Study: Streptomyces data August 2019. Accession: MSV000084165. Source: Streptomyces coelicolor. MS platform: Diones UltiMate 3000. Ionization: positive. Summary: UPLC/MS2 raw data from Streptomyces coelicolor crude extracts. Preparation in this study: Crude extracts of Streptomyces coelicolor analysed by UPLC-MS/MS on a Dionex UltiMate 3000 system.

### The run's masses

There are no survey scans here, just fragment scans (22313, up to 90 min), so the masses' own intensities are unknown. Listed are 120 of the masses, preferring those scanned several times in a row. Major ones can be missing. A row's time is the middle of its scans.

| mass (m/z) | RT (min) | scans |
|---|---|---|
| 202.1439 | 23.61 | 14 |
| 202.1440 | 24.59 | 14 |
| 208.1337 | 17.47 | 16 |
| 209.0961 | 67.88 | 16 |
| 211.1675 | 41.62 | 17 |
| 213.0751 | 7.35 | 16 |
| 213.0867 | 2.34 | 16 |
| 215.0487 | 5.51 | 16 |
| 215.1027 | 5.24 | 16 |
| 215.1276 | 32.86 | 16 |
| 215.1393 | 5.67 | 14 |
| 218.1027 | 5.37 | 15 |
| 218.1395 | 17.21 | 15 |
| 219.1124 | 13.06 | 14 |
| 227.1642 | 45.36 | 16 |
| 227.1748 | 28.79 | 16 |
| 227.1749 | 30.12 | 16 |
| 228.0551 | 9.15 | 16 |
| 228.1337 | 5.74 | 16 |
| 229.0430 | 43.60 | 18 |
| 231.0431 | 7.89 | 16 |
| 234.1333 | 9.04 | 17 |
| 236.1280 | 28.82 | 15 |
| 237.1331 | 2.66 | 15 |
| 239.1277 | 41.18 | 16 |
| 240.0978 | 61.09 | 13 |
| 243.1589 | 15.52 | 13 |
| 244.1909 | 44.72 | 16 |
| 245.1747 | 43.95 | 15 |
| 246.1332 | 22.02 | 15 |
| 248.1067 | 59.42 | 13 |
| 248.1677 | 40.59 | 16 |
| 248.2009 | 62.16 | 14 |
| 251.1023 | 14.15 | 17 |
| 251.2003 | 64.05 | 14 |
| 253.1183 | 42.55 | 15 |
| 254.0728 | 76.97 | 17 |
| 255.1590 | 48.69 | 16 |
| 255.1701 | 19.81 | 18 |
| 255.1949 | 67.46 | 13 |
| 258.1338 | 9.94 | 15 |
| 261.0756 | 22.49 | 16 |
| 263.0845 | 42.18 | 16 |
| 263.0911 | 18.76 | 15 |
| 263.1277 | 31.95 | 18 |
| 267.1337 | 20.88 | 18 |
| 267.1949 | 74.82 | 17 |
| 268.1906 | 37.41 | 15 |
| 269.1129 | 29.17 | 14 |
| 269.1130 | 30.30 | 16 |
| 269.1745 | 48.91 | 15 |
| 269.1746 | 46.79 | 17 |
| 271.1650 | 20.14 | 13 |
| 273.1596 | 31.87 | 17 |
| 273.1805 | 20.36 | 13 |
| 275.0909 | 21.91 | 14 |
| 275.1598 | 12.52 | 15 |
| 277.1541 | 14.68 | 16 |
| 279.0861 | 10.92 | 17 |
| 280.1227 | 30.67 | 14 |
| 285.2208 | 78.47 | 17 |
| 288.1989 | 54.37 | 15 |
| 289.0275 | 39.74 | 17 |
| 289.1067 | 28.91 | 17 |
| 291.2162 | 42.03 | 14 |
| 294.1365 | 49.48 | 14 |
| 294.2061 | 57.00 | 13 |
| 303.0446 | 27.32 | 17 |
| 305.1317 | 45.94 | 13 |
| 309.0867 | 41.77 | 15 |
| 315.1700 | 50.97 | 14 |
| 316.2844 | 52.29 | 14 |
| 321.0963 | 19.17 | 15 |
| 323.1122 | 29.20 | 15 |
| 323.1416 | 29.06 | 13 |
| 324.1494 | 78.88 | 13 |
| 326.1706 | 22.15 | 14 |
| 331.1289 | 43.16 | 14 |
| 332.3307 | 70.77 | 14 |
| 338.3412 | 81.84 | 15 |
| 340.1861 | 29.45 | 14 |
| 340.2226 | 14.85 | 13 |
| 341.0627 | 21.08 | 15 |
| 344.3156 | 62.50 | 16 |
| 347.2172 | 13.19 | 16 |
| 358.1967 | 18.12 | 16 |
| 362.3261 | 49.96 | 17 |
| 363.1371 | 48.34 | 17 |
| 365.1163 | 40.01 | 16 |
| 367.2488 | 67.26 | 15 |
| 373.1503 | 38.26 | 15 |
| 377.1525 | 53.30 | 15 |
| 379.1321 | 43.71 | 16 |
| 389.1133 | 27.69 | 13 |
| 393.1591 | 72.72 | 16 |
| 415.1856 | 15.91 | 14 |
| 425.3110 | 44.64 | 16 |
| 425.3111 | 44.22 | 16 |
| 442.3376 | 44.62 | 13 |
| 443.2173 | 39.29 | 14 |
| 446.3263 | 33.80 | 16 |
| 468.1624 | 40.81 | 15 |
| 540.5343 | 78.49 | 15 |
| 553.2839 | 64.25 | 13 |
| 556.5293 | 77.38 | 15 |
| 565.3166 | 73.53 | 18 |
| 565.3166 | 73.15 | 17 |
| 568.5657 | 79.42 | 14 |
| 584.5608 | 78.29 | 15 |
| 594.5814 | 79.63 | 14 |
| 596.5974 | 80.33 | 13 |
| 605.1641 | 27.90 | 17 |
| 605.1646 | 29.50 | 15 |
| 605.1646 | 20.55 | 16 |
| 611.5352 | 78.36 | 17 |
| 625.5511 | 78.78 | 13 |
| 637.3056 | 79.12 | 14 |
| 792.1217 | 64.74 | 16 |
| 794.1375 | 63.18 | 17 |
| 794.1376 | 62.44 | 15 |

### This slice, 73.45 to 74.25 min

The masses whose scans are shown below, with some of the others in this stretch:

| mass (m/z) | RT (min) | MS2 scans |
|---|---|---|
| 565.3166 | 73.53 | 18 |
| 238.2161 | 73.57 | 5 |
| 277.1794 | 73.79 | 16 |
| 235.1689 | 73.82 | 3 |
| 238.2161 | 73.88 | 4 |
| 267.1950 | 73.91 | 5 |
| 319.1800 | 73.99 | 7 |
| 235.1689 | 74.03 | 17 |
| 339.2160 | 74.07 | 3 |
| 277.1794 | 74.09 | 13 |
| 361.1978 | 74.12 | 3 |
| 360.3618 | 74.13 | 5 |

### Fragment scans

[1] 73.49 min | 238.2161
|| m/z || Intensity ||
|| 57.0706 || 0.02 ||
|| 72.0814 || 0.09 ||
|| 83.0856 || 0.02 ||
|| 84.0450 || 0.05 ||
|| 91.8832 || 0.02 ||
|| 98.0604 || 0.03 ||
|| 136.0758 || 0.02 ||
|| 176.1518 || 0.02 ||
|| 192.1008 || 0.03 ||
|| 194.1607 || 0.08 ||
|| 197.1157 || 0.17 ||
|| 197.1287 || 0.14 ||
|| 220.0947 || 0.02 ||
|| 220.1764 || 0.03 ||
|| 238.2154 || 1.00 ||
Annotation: Tentative composition C15H28NO+. Another ion of the same compound would help confirm this.

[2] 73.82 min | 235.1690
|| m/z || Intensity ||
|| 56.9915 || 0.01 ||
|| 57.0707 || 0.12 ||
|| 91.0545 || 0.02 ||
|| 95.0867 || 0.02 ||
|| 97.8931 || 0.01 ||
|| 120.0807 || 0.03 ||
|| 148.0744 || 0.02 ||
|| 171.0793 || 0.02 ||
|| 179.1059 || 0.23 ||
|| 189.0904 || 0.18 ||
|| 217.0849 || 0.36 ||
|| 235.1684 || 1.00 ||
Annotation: Tentative composition C15H23O2+.

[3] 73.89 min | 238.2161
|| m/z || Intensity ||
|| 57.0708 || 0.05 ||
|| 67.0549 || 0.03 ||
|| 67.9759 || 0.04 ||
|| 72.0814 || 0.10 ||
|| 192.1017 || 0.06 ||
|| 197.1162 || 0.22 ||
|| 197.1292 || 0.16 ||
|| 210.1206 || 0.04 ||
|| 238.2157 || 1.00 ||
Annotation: Tentative composition C15H28NO+.

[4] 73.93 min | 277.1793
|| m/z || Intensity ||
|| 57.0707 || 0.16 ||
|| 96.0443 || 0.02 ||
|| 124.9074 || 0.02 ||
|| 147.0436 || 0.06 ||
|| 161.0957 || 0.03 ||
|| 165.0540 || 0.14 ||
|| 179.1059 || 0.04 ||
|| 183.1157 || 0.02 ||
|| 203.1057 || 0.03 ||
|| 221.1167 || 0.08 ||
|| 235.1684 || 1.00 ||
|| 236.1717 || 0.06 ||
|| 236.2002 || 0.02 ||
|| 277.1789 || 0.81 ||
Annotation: Composition C17H25O3+; not identified further.
Peak assignments:
277.1789 C17H25O3+ precursor
235.1684 C15H23O2+ loss of C2H2O
221.1167 C13H17O3+ loss of C4H8
165.0540 C9H9O3+
147.0436 C9H7O2+
57.0707 C4H9+
Chance of each structure for C17H24O3 [M+H]+:
CC(=O)OC=C1C=C(C(C)(C)C)C(=O)C(C(C)(C)C)=C1, p=0.26
(3,6-ditert-butyl-2-formylphenyl) acetate, CC(=O)Oc1c(C(C)(C)C)ccc(C(C)(C)C)c1C=O, p=0.03
other, p=0.71

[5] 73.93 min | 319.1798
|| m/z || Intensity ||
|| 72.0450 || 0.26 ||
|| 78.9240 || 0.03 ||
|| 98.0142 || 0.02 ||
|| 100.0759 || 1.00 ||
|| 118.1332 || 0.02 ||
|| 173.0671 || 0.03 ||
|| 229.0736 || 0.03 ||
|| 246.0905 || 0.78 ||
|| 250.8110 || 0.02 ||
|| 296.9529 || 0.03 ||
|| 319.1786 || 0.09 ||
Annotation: Tentative composition C21H23N2O+.
Peak assignments:
319.1786 C21H23N2O+ precursor
246.0905 C17H12NO+ loss of C4H11N
100.0759 C5H10NO+
72.0450 C3H6NO+

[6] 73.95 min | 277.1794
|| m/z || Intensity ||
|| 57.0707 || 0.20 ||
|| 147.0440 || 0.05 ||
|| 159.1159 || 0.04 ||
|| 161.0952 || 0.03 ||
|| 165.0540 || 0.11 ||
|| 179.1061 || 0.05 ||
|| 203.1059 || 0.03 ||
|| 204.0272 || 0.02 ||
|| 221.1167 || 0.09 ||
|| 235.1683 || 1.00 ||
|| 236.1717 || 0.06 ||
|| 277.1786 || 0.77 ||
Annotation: Composition C17H25O3+; not identified further.
Peak assignments:
277.1786 C17H25O3+ precursor
235.1683 C15H23O2+ loss of C2H2O
221.1167 C13H17O3+ loss of C4H8
179.1061 C11H15O2+ loss of C6H10O
165.0540 C9H9O3+
147.0440 C9H7O2+
57.0707 C4H9+
Chance of each structure for C17H24O3 [M+H]+:
CC(=O)OC=C1C=C(C(C)(C)C)C(=O)C(C(C)(C)C)=C1, p=0.26
(3,6-ditert-butyl-2-formylphenyl) acetate, CC(=O)Oc1c(C(C)(C)C)ccc(C(C)(C)C)c1C=O, p=0.03
other, p=0.71

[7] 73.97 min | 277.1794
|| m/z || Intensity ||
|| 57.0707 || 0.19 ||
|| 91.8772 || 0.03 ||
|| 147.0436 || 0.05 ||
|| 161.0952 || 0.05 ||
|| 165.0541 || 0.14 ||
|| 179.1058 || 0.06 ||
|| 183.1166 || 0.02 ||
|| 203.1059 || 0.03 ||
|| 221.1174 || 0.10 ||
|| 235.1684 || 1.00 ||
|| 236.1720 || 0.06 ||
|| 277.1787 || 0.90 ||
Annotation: Composition C17H25O3+; not identified further.
Peak assignments:
277.1787 C17H25O3+ precursor
235.1684 C15H23O2+ loss of C2H2O
221.1174 C13H17O3+ loss of C4H8
179.1058 C11H15O2+ loss of C6H10O
165.0541 C9H9O3+
161.0952 C11H13O+
147.0436 C9H7O2+
57.0707 C4H9+
Chance of each structure for C17H24O3 [M+H]+:
CC(=O)OC=C1C=C(C(C)(C)C)C(=O)C(C(C)(C)C)=C1, p=0.26
(3,6-ditert-butyl-2-formylphenyl) acetate, CC(=O)Oc1c(C(C)(C)C)ccc(C(C)(C)C)c1C=O, p=0.03
other, p=0.71

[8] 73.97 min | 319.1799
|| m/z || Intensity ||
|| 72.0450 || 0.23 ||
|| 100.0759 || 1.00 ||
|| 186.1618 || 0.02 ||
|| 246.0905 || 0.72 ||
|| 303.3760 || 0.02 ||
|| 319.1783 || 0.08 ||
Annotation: Tentative composition C21H23N2O+.
Peak assignments:
319.1783 C21H23N2O+ precursor
246.0905 C17H12NO+ loss of C4H11N
100.0759 C5H10NO+
72.0450 C3H6NO+

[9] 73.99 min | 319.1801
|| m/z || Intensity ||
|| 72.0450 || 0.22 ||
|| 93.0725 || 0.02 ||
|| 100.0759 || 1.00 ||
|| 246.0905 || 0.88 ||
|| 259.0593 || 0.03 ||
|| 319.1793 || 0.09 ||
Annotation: Tentative composition C21H23N2O+.
Peak assignments:
319.1793 C21H23N2O+ precursor
246.0905 C17H12NO+ loss of C4H11N
100.0759 C5H10NO+
72.0450 C3H6NO+

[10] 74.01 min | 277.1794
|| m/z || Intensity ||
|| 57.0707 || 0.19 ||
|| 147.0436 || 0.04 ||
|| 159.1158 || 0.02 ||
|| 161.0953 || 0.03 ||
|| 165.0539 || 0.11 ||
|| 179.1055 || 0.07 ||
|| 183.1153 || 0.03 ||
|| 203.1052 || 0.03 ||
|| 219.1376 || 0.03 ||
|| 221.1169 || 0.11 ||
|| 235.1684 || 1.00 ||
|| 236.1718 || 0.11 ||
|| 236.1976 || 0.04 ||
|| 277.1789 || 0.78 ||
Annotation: Composition C17H25O3+; not identified further.
Peak assignments:
277.1789 C17H25O3+ precursor
235.1684 C15H23O2+ loss of C2H2O
221.1169 C13H17O3+ loss of C4H8
179.1055 C11H15O2+ loss of C6H10O
165.0539 C9H9O3+
57.0707 C4H9+
Chance of each structure for C17H24O3 [M+H]+:
CC(=O)OC=C1C=C(C(C)(C)C)C(=O)C(C(C)(C)C)=C1, p=0.26
(3,6-ditert-butyl-2-formylphenyl) acetate, CC(=O)Oc1c(C(C)(C)C)ccc(C(C)(C)C)c1C=O, p=0.03
other, p=0.71

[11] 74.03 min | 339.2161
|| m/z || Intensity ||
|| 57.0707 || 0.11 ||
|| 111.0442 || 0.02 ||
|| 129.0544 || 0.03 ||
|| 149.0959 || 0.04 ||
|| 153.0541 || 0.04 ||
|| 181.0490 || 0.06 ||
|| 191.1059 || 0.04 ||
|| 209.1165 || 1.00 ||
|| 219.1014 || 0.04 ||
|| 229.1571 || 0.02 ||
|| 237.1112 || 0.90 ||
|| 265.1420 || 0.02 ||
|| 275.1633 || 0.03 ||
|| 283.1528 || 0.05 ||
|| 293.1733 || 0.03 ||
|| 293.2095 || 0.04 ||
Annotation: Ion C19H31O5+, likely [M+H]+ of C19H30O5; structure open. Likely class: Carboxylic acids and derivatives.
Peak assignments:
283.1528 C15H23O5+ loss of C4H8
237.1112 C13H17O4+
209.1165 C12H17O3+
191.1059 C12H15O2+
181.0490 C9H9O4+
153.0541 C8H9O3+
149.0959 C10H13O+
57.0707 C4H9+

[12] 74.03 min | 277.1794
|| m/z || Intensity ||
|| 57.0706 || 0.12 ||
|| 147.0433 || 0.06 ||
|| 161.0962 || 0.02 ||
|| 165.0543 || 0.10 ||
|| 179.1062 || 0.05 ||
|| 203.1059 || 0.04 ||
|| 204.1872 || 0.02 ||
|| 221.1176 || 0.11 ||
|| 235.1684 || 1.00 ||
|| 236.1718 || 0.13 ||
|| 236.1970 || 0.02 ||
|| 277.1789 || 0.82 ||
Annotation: Composition C17H25O3+; not identified further.
Peak assignments:
277.1789 C17H25O3+ precursor
235.1684 C15H23O2+ loss of C2H2O
221.1176 C13H17O3+ loss of C4H8
203.1059 C13H15O2+ loss of C4H10O
179.1062 C11H15O2+ loss of C6H10O
165.0543 C9H9O3+
147.0433 C9H7O2+
57.0706 C4H9+
Chance of each structure for C17H24O3 [M+H]+:
CC(=O)OC=C1C=C(C(C)(C)C)C(=O)C(C(C)(C)C)=C1, p=0.26
(3,6-ditert-butyl-2-formylphenyl) acetate, CC(=O)Oc1c(C(C)(C)C)ccc(C(C)(C)C)c1C=O, p=0.03
other, p=0.71

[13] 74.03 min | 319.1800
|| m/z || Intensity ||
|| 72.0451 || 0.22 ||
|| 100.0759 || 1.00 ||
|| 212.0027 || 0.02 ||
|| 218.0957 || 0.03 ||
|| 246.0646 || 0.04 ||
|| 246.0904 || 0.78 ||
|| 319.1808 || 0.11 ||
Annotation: Tentative composition C21H23N2O+.
Peak assignments:
319.1808 C21H23N2O+ precursor
246.0904 C17H12NO+ loss of C4H11N
100.0759 C5H10NO+
72.0451 C3H6NO+

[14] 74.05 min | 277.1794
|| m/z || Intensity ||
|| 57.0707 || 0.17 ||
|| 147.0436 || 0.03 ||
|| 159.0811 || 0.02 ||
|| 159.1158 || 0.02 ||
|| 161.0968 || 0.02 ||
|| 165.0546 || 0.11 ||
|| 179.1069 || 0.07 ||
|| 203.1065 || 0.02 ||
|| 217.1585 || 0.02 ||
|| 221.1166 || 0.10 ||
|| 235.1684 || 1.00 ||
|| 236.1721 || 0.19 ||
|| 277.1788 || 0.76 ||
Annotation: Composition C17H25O3+; not identified further.
Peak assignments:
277.1788 C17H25O3+ precursor
235.1684 C15H23O2+ loss of C2H2O
221.1166 C13H17O3+ loss of C4H8
179.1069 C11H15O2+ loss of C6H10O
165.0546 C9H9O3+
57.0707 C4H9+
Chance of each structure for C17H24O3 [M+H]+:
CC(=O)OC=C1C=C(C(C)(C)C)C(=O)C(C(C)(C)C)=C1, p=0.26
(3,6-ditert-butyl-2-formylphenyl) acetate, CC(=O)Oc1c(C(C)(C)C)ccc(C(C)(C)C)c1C=O, p=0.03
other, p=0.71

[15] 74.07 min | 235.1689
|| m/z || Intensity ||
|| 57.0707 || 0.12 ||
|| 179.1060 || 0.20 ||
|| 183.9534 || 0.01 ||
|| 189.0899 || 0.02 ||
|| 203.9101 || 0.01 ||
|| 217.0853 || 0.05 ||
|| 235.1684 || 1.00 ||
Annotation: Ion C15H23O2+, likely [M+H]+ of C15H22O2; structure open.
Peak assignments:
235.1684 C15H23O2+ precursor
179.1060 C11H15O2+ loss of C4H8
57.0707 C4H9+
Chance of each structure for C15H22O2 [M+H]+:
3,5-Ditert-butyl-4-hydroxybenzaldehyde, CC(C)(C)c1cc(C=O)cc(C(C)(C)C)c1O, p=0.18
3,5-Di-tert-butylsalicylaldehyde, CC(C)(C)c1cc(C=O)c(O)c(C(C)(C)C)c1, p=0.18
3,5-Di-tert-butylbenzoic acid, CC(C)(C)c1cc(C(=O)O)cc(C(C)(C)C)c1, p=0.04
other, p=0.60

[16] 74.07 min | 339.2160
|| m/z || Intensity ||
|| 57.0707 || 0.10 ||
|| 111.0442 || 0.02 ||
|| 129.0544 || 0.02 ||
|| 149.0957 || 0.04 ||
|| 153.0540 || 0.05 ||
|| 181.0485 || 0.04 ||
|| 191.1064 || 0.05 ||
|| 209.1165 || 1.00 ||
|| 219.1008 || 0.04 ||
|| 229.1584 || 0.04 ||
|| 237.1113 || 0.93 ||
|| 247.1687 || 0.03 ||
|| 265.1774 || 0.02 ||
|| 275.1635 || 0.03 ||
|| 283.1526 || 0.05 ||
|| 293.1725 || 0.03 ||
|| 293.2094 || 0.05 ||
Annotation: Ion C19H31O5+, likely [M+H]+ of C19H30O5; structure open. Likely class: Carboxylic acids and derivatives.
Peak assignments:
293.2094 C18H29O3+ loss of CH2O2
283.1526 C15H23O5+ loss of C4H8
237.1113 C13H17O4+
229.1584 C16H21O+
209.1165 C12H17O3+
191.1064 C12H15O2+
181.0485 C9H9O4+
153.0540 C8H9O3+
149.0957 C10H13O+
57.0707 C4H9+

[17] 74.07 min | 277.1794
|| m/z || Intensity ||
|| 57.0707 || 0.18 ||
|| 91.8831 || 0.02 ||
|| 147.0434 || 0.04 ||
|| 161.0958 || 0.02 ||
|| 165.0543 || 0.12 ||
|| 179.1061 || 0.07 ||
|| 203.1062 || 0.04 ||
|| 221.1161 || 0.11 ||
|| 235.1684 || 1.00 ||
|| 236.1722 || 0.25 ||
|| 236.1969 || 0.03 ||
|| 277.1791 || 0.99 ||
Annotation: Composition C17H25O3+; not identified further.
Peak assignments:
277.1791 C17H25O3+ precursor
235.1684 C15H23O2+ loss of C2H2O
221.1161 C13H17O3+ loss of C4H8
179.1061 C11H15O2+ loss of C6H10O
165.0543 C9H9O3+
147.0434 C9H7O2+
57.0707 C4H9+
Chance of each structure for C17H24O3 [M+H]+:
CC(=O)OC=C1C=C(C(C)(C)C)C(=O)C(C(C)(C)C)=C1, p=0.26
(3,6-ditert-butyl-2-formylphenyl) acetate, CC(=O)Oc1c(C(C)(C)C)ccc(C(C)(C)C)c1C=O, p=0.03
other, p=0.71

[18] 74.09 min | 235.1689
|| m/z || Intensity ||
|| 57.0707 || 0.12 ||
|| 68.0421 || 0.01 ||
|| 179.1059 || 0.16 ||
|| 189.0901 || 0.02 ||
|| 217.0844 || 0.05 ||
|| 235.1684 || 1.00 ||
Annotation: Ion C15H23O2+, likely [M+H]+ of C15H22O2; structure open.
Peak assignments:
235.1684 C15H23O2+ precursor
179.1059 C11H15O2+ loss of C4H8
57.0707 C4H9+
Chance of each structure for C15H22O2 [M+H]+:
3,5-Ditert-butyl-4-hydroxybenzaldehyde, CC(C)(C)c1cc(C=O)cc(C(C)(C)C)c1O, p=0.18
3,5-Di-tert-butylsalicylaldehyde, CC(C)(C)c1cc(C=O)c(O)c(C(C)(C)C)c1, p=0.06
1-(4-butoxyphenyl)pentan-1-one, CCCCOc1ccc(C(=O)CCCC)cc1, p=0.05
other, p=0.71

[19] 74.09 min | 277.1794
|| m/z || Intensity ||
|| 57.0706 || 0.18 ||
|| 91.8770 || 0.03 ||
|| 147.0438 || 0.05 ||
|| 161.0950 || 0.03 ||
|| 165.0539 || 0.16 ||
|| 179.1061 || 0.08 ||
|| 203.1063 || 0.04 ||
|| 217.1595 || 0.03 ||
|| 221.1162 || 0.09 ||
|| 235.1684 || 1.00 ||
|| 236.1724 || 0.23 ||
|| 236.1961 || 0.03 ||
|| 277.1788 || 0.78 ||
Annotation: Composition C17H25O3+; not identified further.
Peak assignments:
277.1788 C17H25O3+ precursor
235.1684 C15H23O2+ loss of C2H2O
221.1162 C13H17O3+ loss of C4H8
203.1063 C13H15O2+ loss of C4H10O
179.1061 C11H15O2+ loss of C6H10O
165.0539 C9H9O3+
147.0438 C9H7O2+
57.0706 C4H9+
Chance of each structure for C17H24O3 [M+H]+:
CC(=O)OC=C1C=C(C(C)(C)C)C(=O)C(C(C)(C)C)=C1, p=0.26
(3,6-ditert-butyl-2-formylphenyl) acetate, CC(=O)Oc1c(C(C)(C)C)ccc(C(C)(C)C)c1C=O, p=0.03
other, p=0.71

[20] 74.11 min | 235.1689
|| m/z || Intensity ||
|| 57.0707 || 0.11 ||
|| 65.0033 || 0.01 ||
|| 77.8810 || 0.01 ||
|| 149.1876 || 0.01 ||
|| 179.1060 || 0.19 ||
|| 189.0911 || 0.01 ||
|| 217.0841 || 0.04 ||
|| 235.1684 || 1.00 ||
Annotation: Ion C15H23O2+, likely [M+H]+ of C15H22O2; structure open.
Peak assignments:
235.1684 C15H23O2+ precursor
179.1060 C11H15O2+ loss of C4H8
57.0707 C4H9+
Chance of each structure for C15H22O2 [M+H]+:
3,5-Ditert-butyl-4-hydroxybenzaldehyde, CC(C)(C)c1cc(C=O)cc(C(C)(C)C)c1O, p=0.18
3,5-Di-tert-butylsalicylaldehyde, CC(C)(C)c1cc(C=O)c(O)c(C(C)(C)C)c1, p=0.18
3,5-Di-tert-butylbenzoic acid, CC(C)(C)c1cc(C(=O)O)cc(C(C)(C)C)c1, p=0.04
other, p=0.60

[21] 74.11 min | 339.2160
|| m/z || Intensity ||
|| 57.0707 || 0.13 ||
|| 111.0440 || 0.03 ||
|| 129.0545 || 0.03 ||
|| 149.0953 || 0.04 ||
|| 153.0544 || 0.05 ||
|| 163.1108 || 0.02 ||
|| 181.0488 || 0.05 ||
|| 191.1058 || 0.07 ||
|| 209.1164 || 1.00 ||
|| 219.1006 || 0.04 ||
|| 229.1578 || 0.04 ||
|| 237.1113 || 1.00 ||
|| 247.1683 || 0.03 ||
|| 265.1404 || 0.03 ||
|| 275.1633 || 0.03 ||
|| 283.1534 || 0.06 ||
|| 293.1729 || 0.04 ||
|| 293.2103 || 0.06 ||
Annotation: Ion C19H31O5+, likely [M+H]+ of C19H30O5; structure open. Likely class: Carboxylic acids and derivatives.
Peak assignments:
293.2103 C18H29O3+ loss of CH2O2
293.1729 C17H25O4+ loss of C2H6O
283.1534 C15H23O5+ loss of C4H8
237.1113 C13H17O4+
229.1578 C16H21O+
209.1164 C12H17O3+
191.1058 C12H15O2+
181.0488 C9H9O4+
153.0544 C8H9O3+
57.0707 C4H9+

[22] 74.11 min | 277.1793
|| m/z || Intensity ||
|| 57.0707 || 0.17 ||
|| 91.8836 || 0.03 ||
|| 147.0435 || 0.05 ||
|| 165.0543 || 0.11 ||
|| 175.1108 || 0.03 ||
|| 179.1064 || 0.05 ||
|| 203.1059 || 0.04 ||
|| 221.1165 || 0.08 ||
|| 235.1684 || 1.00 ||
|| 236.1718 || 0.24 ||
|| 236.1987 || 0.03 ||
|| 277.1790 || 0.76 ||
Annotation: Composition C17H25O3+; not identified further.
Peak assignments:
277.1790 C17H25O3+ precursor
235.1684 C15H23O2+ loss of C2H2O
221.1165 C13H17O3+ loss of C4H8
203.1059 C13H15O2+ loss of C4H10O
179.1064 C11H15O2+ loss of C6H10O
165.0543 C9H9O3+
147.0435 C9H7O2+
57.0707 C4H9+
Chance of each structure for C17H24O3 [M+H]+:
CC(=O)OC=C1C=C(C(C)(C)C)C(=O)C(C(C)(C)C)=C1, p=0.26
(3,6-ditert-butyl-2-formylphenyl) acetate, CC(=O)Oc1c(C(C)(C)C)ccc(C(C)(C)C)c1C=O, p=0.03
other, p=0.71

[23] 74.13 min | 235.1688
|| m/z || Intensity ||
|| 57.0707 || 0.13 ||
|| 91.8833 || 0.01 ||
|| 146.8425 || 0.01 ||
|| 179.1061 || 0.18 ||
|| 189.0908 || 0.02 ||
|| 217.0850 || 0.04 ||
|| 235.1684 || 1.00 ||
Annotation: Ion C15H23O2+, likely [M+H]+ of C15H22O2; structure open.
Peak assignments:
235.1684 C15H23O2+ precursor
179.1061 C11H15O2+ loss of C4H8
57.0707 C4H9+
Chance of each structure for C15H22O2 [M+H]+:
3,5-Ditert-butyl-4-hydroxybenzaldehyde, CC(C)(C)c1cc(C=O)cc(C(C)(C)C)c1O, p=0.18
3,5-Di-tert-butylsalicylaldehyde, CC(C)(C)c1cc(C=O)c(O)c(C(C)(C)C)c1, p=0.18
3,5-Di-tert-butylbenzoic acid, CC(C)(C)c1cc(C(=O)O)cc(C(C)(C)C)c1, p=0.04
other, p=0.60

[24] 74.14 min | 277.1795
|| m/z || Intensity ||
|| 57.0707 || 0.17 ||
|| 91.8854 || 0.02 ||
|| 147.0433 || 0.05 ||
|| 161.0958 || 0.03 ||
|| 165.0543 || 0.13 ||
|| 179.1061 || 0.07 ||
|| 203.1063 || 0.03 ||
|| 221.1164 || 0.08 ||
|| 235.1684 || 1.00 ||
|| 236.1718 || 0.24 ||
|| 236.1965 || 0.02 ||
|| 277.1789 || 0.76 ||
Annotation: Composition C17H25O3+; not identified further.
Peak assignments:
277.1789 C17H25O3+ precursor
235.1684 C15H23O2+ loss of C2H2O
221.1164 C13H17O3+ loss of C4H8
179.1061 C11H15O2+ loss of C6H10O
165.0543 C9H9O3+
147.0433 C9H7O2+
57.0707 C4H9+
Chance of each structure for C17H24O3 [M+H]+:
CC(=O)OC=C1C=C(C(C)(C)C)C(=O)C(C(C)(C)C)=C1, p=0.26
(3,6-ditert-butyl-2-formylphenyl) acetate, CC(=O)Oc1c(C(C)(C)C)ccc(C(C)(C)C)c1C=O, p=0.03
other, p=0.71

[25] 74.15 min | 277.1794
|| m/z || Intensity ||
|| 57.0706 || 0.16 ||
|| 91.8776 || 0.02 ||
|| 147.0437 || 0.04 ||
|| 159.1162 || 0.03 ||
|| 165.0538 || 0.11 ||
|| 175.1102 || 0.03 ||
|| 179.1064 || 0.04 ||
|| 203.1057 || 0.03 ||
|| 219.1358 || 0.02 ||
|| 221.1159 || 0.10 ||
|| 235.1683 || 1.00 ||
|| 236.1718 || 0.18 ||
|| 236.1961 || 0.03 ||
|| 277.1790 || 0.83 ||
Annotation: Composition C17H25O3+; not identified further.
Peak assignments:
277.1790 C17H25O3+ precursor
235.1683 C15H23O2+ loss of C2H2O
221.1159 C13H17O3+ loss of C4H8
179.1064 C11H15O2+ loss of C6H10O
165.0538 C9H9O3+
147.0437 C9H7O2+
57.0706 C4H9+
Chance of each structure for C17H24O3 [M+H]+:
CC(=O)OC=C1C=C(C(C)(C)C)C(=O)C(C(C)(C)C)=C1, p=0.26
(3,6-ditert-butyl-2-formylphenyl) acetate, CC(=O)Oc1c(C(C)(C)C)ccc(C(C)(C)C)c1C=O, p=0.03
other, p=0.71

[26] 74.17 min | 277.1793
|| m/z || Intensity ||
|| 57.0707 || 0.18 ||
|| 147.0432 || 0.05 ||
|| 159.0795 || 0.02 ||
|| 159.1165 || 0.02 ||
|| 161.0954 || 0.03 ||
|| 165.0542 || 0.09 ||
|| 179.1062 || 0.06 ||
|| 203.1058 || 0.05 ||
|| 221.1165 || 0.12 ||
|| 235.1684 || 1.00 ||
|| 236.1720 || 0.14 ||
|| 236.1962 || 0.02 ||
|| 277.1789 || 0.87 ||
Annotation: Composition C17H25O3+; not identified further.
Peak assignments:
277.1789 C17H25O3+ precursor
235.1684 C15H23O2+ loss of C2H2O
221.1165 C13H17O3+ loss of C4H8
203.1058 C13H15O2+ loss of C4H10O
179.1062 C11H15O2+ loss of C6H10O
165.0542 C9H9O3+
147.0432 C9H7O2+
57.0707 C4H9+
Chance of each structure for C17H24O3 [M+H]+:
CC(=O)OC=C1C=C(C(C)(C)C)C(=O)C(C(C)(C)C)=C1, p=0.26
(3,6-ditert-butyl-2-formylphenyl) acetate, CC(=O)Oc1c(C(C)(C)C)ccc(C(C)(C)C)c1C=O, p=0.03
other, p=0.71

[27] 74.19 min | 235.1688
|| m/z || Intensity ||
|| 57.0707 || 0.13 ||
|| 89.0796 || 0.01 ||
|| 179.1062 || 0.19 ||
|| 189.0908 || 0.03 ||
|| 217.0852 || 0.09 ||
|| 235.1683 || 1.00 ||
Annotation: Ion C15H23O2+, likely [M+H]+ of C15H22O2; structure open.
Peak assignments:
235.1683 C15H23O2+ precursor
179.1062 C11H15O2+ loss of C4H8
57.0707 C4H9+
Chance of each structure for C15H22O2 [M+H]+:
3,5-Ditert-butyl-4-hydroxybenzaldehyde, CC(C)(C)c1cc(C=O)cc(C(C)(C)C)c1O, p=0.18
3,5-Di-tert-butylsalicylaldehyde, CC(C)(C)c1cc(C=O)c(O)c(C(C)(C)C)c1, p=0.06
other, p=0.76

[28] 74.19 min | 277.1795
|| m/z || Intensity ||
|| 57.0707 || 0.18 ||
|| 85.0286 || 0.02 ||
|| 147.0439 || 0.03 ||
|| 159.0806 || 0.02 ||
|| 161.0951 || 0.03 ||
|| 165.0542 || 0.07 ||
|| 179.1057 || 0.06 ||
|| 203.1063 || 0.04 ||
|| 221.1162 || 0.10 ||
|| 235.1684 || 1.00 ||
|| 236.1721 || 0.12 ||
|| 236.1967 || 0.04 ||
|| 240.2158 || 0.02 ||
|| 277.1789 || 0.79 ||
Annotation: Composition C17H25O3+; not identified further.
Peak assignments:
277.1789 C17H25O3+ precursor
235.1684 C15H23O2+ loss of C2H2O
221.1162 C13H17O3+ loss of C4H8
179.1057 C11H15O2+ loss of C6H10O
165.0542 C9H9O3+
57.0707 C4H9+
Chance of each structure for C17H24O3 [M+H]+:
CC(=O)OC=C1C=C(C(C)(C)C)C(=O)C(C(C)(C)C)=C1, p=0.26
(3,6-ditert-butyl-2-formylphenyl) acetate, CC(=O)Oc1c(C(C)(C)C)ccc(C(C)(C)C)c1C=O, p=0.03
other, p=0.71

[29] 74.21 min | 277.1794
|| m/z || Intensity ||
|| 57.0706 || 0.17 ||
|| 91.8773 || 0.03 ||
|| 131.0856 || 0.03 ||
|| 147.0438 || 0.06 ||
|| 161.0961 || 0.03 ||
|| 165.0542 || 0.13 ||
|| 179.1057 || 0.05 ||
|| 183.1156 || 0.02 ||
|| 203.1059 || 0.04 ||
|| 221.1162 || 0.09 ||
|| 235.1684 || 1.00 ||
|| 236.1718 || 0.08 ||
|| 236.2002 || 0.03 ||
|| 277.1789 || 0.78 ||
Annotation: Composition C17H25O3+; not identified further.
Peak assignments:
277.1789 C17H25O3+ precursor
235.1684 C15H23O2+ loss of C2H2O
221.1162 C13H17O3+ loss of C4H8
203.1059 C13H15O2+ loss of C4H10O
179.1057 C11H15O2+ loss of C6H10O
165.0542 C9H9O3+
147.0438 C9H7O2+
57.0706 C4H9+
Chance of each structure for C17H24O3 [M+H]+:
CC(=O)OC=C1C=C(C(C)(C)C)C(=O)C(C(C)(C)C)=C1, p=0.26
(3,6-ditert-butyl-2-formylphenyl) acetate, CC(=O)Oc1c(C(C)(C)C)ccc(C(C)(C)C)c1C=O, p=0.03
other, p=0.71

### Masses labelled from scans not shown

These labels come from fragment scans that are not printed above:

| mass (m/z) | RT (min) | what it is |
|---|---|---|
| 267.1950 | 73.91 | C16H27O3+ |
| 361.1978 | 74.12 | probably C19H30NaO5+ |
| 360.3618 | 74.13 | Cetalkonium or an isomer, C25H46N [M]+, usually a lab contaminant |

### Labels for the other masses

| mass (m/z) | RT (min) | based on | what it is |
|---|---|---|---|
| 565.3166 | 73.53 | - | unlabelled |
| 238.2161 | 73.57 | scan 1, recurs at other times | tentatively C15H28NO+ (perhaps background, or a peak's tail) |
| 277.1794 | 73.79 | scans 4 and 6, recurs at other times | C17H25O3+ (perhaps background, or a peak's tail) |
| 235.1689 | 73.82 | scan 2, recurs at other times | tentatively C15H23O2+ (perhaps background, or a peak's tail) |
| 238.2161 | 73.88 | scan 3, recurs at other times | tentatively C15H28NO+ (perhaps background, or a peak's tail) |
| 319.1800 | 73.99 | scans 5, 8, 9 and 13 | tentatively C21H23N2O+ |
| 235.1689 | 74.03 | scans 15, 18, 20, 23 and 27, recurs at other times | probably C15H22O2 [M+H]+ (perhaps background, or a peak's tail) |
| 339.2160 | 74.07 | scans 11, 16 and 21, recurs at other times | probably C19H30O5 [M+H]+ (perhaps background, or a peak's tail) |
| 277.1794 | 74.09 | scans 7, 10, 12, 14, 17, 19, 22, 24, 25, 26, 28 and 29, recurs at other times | C17H25O3+ (perhaps background, or a peak's tail) |